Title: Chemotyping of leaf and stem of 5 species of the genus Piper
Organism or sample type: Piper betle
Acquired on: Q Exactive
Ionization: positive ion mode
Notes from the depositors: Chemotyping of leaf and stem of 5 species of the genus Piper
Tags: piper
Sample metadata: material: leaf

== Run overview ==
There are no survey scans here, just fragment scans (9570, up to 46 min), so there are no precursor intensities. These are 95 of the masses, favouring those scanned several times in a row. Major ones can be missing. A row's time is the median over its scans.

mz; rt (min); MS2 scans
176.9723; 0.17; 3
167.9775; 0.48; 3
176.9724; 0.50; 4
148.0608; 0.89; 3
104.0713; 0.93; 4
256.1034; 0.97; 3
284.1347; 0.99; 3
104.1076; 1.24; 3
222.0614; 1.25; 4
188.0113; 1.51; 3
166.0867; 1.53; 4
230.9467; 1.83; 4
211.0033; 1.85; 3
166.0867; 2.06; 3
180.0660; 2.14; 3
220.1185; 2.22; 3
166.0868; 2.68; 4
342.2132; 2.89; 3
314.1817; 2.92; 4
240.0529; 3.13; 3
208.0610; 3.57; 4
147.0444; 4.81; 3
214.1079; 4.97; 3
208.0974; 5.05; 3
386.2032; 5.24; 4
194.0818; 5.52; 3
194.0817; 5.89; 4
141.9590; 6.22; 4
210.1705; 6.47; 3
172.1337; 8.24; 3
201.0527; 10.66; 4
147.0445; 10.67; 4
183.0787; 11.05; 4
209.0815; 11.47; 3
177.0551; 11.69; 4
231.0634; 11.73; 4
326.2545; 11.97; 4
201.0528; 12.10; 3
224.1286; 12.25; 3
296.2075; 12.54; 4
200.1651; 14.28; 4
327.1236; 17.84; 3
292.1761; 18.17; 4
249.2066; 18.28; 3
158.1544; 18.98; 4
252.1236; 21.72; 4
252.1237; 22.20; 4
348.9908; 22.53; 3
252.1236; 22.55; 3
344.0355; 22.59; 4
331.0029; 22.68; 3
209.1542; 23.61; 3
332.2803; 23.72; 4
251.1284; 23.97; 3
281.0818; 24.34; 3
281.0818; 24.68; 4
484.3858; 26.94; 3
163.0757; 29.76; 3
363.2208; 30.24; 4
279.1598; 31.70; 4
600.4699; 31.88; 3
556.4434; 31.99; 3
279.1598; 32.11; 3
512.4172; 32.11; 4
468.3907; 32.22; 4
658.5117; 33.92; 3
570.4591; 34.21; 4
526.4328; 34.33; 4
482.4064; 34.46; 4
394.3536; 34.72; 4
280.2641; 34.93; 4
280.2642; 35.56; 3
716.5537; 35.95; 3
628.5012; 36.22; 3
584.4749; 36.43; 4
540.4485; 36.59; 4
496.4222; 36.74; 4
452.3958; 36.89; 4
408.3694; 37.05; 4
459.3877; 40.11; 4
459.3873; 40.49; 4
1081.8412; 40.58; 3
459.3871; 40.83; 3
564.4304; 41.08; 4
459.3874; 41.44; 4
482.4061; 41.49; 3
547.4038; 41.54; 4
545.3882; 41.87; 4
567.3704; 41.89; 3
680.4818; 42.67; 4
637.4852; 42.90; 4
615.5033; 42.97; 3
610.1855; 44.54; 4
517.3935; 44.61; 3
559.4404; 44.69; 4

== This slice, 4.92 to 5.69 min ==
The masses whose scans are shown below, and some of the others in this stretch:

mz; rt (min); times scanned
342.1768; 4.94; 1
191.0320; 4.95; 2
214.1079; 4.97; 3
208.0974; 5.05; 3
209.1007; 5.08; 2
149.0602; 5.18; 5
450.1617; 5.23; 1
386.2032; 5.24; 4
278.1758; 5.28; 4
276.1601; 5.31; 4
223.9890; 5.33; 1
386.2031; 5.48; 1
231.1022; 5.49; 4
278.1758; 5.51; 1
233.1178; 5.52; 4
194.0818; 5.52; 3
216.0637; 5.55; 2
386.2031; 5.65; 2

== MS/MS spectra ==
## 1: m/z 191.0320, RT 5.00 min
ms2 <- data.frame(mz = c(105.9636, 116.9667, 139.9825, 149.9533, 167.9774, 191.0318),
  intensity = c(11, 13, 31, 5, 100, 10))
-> Reads as inorganic or metal-containing ion. Confidence 0.80.

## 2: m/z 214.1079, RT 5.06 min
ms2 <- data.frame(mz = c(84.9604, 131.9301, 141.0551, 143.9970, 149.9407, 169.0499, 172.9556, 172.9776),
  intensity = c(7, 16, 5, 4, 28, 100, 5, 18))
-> Ion formula probably C10H16NO4+. Confidence 0.84.
Peak assignments: 169.0499 C8H9O4+ loss of C2H7N; 141.0551 C7H9O3+ loss of C3H7NO

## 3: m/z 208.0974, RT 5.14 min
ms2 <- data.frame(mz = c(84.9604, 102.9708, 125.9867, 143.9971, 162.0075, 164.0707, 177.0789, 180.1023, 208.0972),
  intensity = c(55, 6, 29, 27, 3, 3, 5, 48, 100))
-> Ion formula probably C11H14NO3+. The call may need more than this one scan.

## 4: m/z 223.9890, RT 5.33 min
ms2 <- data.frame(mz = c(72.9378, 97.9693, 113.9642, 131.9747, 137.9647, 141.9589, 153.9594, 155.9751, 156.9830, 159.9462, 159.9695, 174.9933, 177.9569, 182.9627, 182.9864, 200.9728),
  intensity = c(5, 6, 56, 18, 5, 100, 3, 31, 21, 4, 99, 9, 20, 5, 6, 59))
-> Reads as inorganic or metal-containing ion. Confidence 0.80.

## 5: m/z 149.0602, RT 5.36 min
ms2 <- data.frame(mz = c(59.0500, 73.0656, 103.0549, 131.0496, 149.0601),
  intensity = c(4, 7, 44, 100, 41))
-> C9H9O2+; most likely C9H8O2 as [M+H]+. No structure assigned. Confidence 0.92.
Peak assignments: 149.0601 C9H9O2+ (precursor); 131.0496 C9H7O+ loss of H2O; 103.0549 C8H7+ loss of CH2O2
Structure candidates for C9H8O2 [M+H]+, most likely first: Cinnamic acid, O=C(O)C=Cc1ccccc1 (36%); not listed (64%)

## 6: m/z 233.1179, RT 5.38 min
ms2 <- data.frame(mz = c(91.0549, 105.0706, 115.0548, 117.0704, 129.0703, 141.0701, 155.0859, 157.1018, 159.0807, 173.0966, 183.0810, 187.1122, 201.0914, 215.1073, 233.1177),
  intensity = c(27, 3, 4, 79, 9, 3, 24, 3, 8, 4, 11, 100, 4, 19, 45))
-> Neutral formula C14H16O3 ([M+H]+); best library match Dihydrokavain, SMILES c1(CCC2CC(OC)=CC(=O)O2)ccccc1. Regioisomers cannot be ruled out by MS2.
Peak assignments: 233.1177 C14H17O3+ (precursor); 215.1073 C14H15O2+ loss of H2O; 201.0914 C13H13O2+ loss of CH4O; 187.1122 C13H15O+ loss of CH2O2; 183.0810 C13H11O+; 173.0966 C12H13O+ loss of C2H4O2; 159.0807 C11H11O+ loss of C3H6O2; 157.1018 C12H13+ loss of C2H4O3; 155.0859 C12H11+ loss of C2H6O3; 141.0701 C11H9+ loss of C3H8O3; 129.0703 C10H9+; 117.0704 C9H9+; 115.0548 C9H7+; 105.0706 C8H9+; 91.0549 C7H7+ benzyl/tropylium

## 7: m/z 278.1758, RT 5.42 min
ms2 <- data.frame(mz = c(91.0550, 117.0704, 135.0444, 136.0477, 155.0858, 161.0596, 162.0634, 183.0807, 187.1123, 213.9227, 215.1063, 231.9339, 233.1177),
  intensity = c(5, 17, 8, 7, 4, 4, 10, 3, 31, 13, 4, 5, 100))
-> The ion is C16H24NO3+. Confidence 0.99.
Peak assignments: 233.1177 C14H17O3+ loss of C2H7N; 187.1123 C13H15O+ loss of C3H9NO2; 161.0596 C10H9O2+; 135.0444 C8H7O2+; 117.0704 C9H9+; 91.0550 C7H7+

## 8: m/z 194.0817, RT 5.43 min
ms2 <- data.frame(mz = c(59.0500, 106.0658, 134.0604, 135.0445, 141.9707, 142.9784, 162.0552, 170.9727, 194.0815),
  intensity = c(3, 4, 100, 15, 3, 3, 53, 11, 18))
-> The ion is C10H12NO3+. Confidence 1.00.
Peak assignments: 194.0815 C10H12NO3+ (precursor); 162.0552 C9H8NO2+ loss of CH4O; 135.0445 C8H7O2+ loss of C2H5NO; 134.0604 C8H8NO+ loss of C2H4O2

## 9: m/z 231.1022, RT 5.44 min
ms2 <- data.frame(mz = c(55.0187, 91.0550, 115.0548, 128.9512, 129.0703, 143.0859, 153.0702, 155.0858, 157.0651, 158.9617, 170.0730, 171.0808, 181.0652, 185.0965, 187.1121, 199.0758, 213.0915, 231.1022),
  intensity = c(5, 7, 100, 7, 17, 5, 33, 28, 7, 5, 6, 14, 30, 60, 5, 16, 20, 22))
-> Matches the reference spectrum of Kawain. Formula C14H14O3, ion [M+H]+, structure COC1=CC(=O)OC(C=Cc2ccccc2)C1.
Peak assignments: 231.1022 C14H15O3+ (precursor); 213.0915 C14H13O2+ loss of H2O; 199.0758 C13H11O2+ loss of CH4O; 187.1121 C13H15O+ loss of CO2; 185.0965 C13H13O+ loss of CH2O2; 181.0652 C13H9O+; 171.0808 C12H11O+ loss of C2H4O2; 157.0651 C11H9O+ loss of C3H6O2; 155.0858 C12H11+ loss of C2H4O3; 153.0702 C12H9+ loss of C2H6O3; 143.0859 C11H11+ loss of C3H4O3; 129.0703 C10H9+; 115.0548 C9H7+; 91.0550 C7H7+ benzyl/tropylium; 55.0187 C3H3O+

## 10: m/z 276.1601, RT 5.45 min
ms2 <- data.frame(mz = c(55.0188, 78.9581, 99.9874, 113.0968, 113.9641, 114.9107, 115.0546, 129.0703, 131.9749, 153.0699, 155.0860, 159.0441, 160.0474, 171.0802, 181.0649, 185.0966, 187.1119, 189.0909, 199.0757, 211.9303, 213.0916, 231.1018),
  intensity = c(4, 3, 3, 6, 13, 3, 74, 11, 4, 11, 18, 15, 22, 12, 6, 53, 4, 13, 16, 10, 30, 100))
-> The ion is C16H22NO3+. Confidence 0.99.
Peak assignments: 231.1018 C14H15O3+ loss of C2H7N; 213.0916 C14H13O2+; 199.0757 C13H11O2+; 189.0909 C12H13O2+ loss of C4H9NO; 185.0966 C13H13O+ loss of C3H9NO2; 181.0649 C13H9O+; 171.0802 C12H11O+; 159.0441 C10H7O2+; 155.0860 C12H11+; 129.0703 C10H9+; 115.0546 C9H7+; 113.0968 C7H13O+

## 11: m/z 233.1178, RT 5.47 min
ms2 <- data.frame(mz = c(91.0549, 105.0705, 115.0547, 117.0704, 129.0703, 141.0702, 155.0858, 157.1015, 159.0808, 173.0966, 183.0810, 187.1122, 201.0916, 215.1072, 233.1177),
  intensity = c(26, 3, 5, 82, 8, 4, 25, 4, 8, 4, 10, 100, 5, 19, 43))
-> [M+H]+, C14H16O3, COC1=CC(=O)OC(CCc2ccccc2)C1, Dihydrokavain [level 2] A positional isomer or stereoisomer could give the same spectrum.
Peak assignments: 233.1177 C14H17O3+ (precursor); 215.1072 C14H15O2+ loss of H2O; 201.0916 C13H13O2+ loss of CH4O; 187.1122 C13H15O+ loss of CH2O2; 183.0810 C13H11O+; 173.0966 C12H13O+ loss of C2H4O2; 159.0808 C11H11O+ loss of C3H6O2; 157.1015 C12H13+ loss of C2H4O3; 155.0858 C12H11+ loss of C2H6O3; 141.0702 C11H9+ loss of C3H8O3; 129.0703 C10H9+; 117.0704 C9H9+; 115.0547 C9H7+; 105.0705 C8H9+; 91.0549 C7H7+ benzyl/tropylium

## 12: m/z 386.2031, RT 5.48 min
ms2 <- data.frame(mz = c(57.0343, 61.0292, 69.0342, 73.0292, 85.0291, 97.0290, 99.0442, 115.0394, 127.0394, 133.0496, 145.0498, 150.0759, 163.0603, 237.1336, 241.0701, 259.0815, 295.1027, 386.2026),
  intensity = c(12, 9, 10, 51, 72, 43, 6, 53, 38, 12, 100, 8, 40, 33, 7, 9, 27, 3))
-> C15H32NO10+; most likely C15H28O10 as [M+NH4]+. No structure assigned. Confidence 0.97.
Peak assignments: 386.2026 C15H32NO10+ (precursor); 237.1336 C10H21O6+; 163.0603 C6H11O5+; 150.0759 C5H12NO4+; 145.0498 C6H9O4+; 133.0496 C5H9O4+; 127.0394 C6H7O3+; 115.0394 C5H7O3+; 99.0442 C5H7O2+; 97.0290 C5H5O2+; 85.0291 C4H5O2+; 73.0292 C3H5O2+; 69.0342 C4H5O+; 61.0292 C2H5O2+; 57.0343 C3H5O+
Structure candidates for C15H28O10 [M+NH4]+, most likely first: CCCCOC1OC(COC2OCC(O)C(O)C2O)C(O)C(O)C1O (in silico) (7%); CCC(C)OC1OC(COC2OCC(O)C(O)C2O)C(O)C(O)C1O (in silico) (5%); CC(C)COC1OC(COC2OCC(O)C(O)C2O)C(O)C(O)C1O (in silico) (4%); not listed (84%)

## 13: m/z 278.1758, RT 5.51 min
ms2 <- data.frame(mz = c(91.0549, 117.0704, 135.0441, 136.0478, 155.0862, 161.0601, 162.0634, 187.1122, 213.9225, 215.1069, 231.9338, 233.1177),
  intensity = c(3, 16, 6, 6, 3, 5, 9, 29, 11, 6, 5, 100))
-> The ion is C16H24NO3+. Confidence 0.99.
Peak assignments: 233.1177 C14H17O3+ loss of C2H7N; 215.1069 C14H15O2+; 187.1122 C13H15O+ loss of C3H9NO2; 161.0601 C10H9O2+; 135.0441 C8H7O2+; 117.0704 C9H9+

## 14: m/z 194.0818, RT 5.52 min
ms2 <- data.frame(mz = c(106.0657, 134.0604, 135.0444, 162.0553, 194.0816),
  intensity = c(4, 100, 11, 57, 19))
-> The ion is C10H12NO3+. Confidence 1.00.
Peak assignments: 194.0816 C10H12NO3+ (precursor); 162.0553 C9H8NO2+ loss of CH4O; 135.0444 C8H7O2+ loss of C2H5NO; 134.0604 C8H8NO+ loss of C2H4O2

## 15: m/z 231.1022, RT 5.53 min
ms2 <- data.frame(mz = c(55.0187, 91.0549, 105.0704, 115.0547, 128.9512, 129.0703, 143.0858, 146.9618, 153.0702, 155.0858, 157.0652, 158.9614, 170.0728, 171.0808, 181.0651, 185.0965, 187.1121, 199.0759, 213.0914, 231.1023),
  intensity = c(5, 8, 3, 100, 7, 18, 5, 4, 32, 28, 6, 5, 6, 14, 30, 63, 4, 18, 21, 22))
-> Kawain, C14H14O3, [M+H]+, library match (level 2). SMILES COC1=CC(=O)OC(C=Cc2ccccc2)C1.
Peak assignments: 231.1023 C14H15O3+ (precursor); 213.0914 C14H13O2+ loss of H2O; 199.0759 C13H11O2+ loss of CH4O; 187.1121 C13H15O+ loss of CO2; 185.0965 C13H13O+ loss of CH2O2; 181.0651 C13H9O+; 171.0808 C12H11O+ loss of C2H4O2; 157.0652 C11H9O+ loss of C3H6O2; 155.0858 C12H11+ loss of C2H4O3; 153.0702 C12H9+ loss of C2H6O3; 143.0858 C11H11+ loss of C3H4O3; 129.0703 C10H9+; 115.0547 C9H7+; 91.0549 C7H7+ benzyl/tropylium; 55.0187 C3H3O+

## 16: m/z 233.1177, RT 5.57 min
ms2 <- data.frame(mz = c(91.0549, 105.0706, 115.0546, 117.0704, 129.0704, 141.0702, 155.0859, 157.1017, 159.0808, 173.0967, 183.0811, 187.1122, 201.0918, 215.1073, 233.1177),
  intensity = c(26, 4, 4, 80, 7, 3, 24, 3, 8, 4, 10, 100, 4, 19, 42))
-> C14H16O3, seen as [M+H]+. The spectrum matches Dihydrokavain, COC1=CC(=O)OC(CCc2ccccc2)C1 (MSI level 2). Stereochemistry is not determined.
Peak assignments: 233.1177 C14H17O3+ (precursor); 215.1073 C14H15O2+ loss of H2O; 201.0918 C13H13O2+ loss of CH4O; 187.1122 C13H15O+ loss of CH2O2; 183.0811 C13H11O+; 173.0967 C12H13O+ loss of C2H4O2; 159.0808 C11H11O+ loss of C3H6O2; 157.1017 C12H13+ loss of C2H4O3; 155.0859 C12H11+ loss of C2H6O3; 141.0702 C11H9+ loss of C3H8O3; 129.0704 C10H9+; 117.0704 C9H9+; 115.0546 C9H7+; 105.0706 C8H9+; 91.0549 C7H7+ benzyl/tropylium

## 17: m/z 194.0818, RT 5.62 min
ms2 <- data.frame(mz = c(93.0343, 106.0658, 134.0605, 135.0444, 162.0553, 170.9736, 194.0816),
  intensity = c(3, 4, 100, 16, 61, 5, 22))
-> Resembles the [M+H-H2O]+ spectrum of Sinapyl alcohol (COc1cc(C=CCO)cc(OC)c1O, m/z 193.0859); the precursor differs by +N -CH. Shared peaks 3, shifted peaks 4. Ion formula C10H12NO3+. The formula is firmer than the structure.
Peak assignments: 194.0816 C10H12NO3+ (precursor); 162.0553 C9H8NO2+ loss of CH4O; 135.0444 C8H7O2+ loss of C2H5NO; 134.0605 C8H8NO+ loss of C2H4O2; 106.0658 C7H8N+ loss of C3H4O3

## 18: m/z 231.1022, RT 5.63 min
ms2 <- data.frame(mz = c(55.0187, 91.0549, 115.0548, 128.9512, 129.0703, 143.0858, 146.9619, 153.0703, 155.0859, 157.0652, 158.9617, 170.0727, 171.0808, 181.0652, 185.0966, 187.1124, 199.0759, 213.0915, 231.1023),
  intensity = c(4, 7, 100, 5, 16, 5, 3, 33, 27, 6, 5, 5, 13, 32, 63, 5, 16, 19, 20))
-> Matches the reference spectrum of Kawain. Formula C14H14O3, ion [M+H]+, structure C(=CC1CC(OC)=CC(=O)O1)c1ccccc1.
Peak assignments: 231.1023 C14H15O3+ (precursor); 213.0915 C14H13O2+ loss of H2O; 199.0759 C13H11O2+ loss of CH4O; 187.1124 C13H15O+ loss of CO2; 185.0966 C13H13O+ loss of CH2O2; 181.0652 C13H9O+; 171.0808 C12H11O+ loss of C2H4O2; 157.0652 C11H9O+ loss of C3H6O2; 155.0859 C12H11+ loss of C2H4O3; 153.0703 C12H9+ loss of C2H6O3; 143.0858 C11H11+ loss of C3H4O3; 129.0703 C10H9+; 115.0548 C9H7+; 91.0549 C7H7+ benzyl/tropylium; 55.0187 C3H3O+

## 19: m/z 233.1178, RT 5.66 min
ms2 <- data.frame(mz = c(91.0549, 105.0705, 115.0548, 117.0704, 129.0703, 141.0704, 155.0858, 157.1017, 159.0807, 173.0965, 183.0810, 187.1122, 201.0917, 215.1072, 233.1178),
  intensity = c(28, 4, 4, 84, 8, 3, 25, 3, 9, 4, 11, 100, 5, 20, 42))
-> Putatively Dihydrokavain (C14H16O3, [M+H]+): c1ccccc1CCC1CC(OC)=CC(=O)O1 Stereochemistry is not determined.
Peak assignments: 233.1178 C14H17O3+ (precursor); 215.1072 C14H15O2+ loss of H2O; 201.0917 C13H13O2+ loss of CH4O; 187.1122 C13H15O+ loss of CH2O2; 183.0810 C13H11O+; 173.0965 C12H13O+ loss of C2H4O2; 159.0807 C11H11O+ loss of C3H6O2; 157.1017 C12H13+ loss of C2H4O3; 155.0858 C12H11+ loss of C2H6O3; 141.0704 C11H9+ loss of C3H8O3; 129.0703 C10H9+; 117.0704 C9H9+; 115.0548 C9H7+; 105.0705 C8H9+; 91.0549 C7H7+ benzyl/tropylium

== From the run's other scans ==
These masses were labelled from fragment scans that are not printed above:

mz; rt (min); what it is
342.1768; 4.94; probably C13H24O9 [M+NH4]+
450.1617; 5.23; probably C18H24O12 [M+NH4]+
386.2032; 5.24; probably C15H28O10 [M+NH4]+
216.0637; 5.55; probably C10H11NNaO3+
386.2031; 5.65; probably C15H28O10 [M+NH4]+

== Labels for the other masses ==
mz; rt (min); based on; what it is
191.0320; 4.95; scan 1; probably an inorganic or metal-containing ion
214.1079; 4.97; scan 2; tentatively C10H16NO4+
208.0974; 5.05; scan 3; tentatively C11H14NO3+
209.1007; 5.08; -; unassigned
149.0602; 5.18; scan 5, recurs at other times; probably C9H8O2 [M+H]+ (perhaps background, or a peak's tail)
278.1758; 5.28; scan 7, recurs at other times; C16H24NO3+ (perhaps background, or a peak's tail)
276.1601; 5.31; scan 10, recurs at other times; C16H22NO3+ (perhaps background, or a peak's tail)
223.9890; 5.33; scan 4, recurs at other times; probably an inorganic or metal-containing ion (perhaps background, or a peak's tail)
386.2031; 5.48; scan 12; probably C15H28O10 [M+NH4]+
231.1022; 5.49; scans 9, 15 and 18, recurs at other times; putatively Kawain, C14H14O3 [M+H]+ (perhaps background, or a peak's tail)
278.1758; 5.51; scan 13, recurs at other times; C16H24NO3+ (perhaps background, or a peak's tail)
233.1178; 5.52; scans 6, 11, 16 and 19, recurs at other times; putatively Dihydrokavain, C14H16O3 [M+H]+ (perhaps background, or a peak's tail)
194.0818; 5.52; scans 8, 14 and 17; C10H12NO3+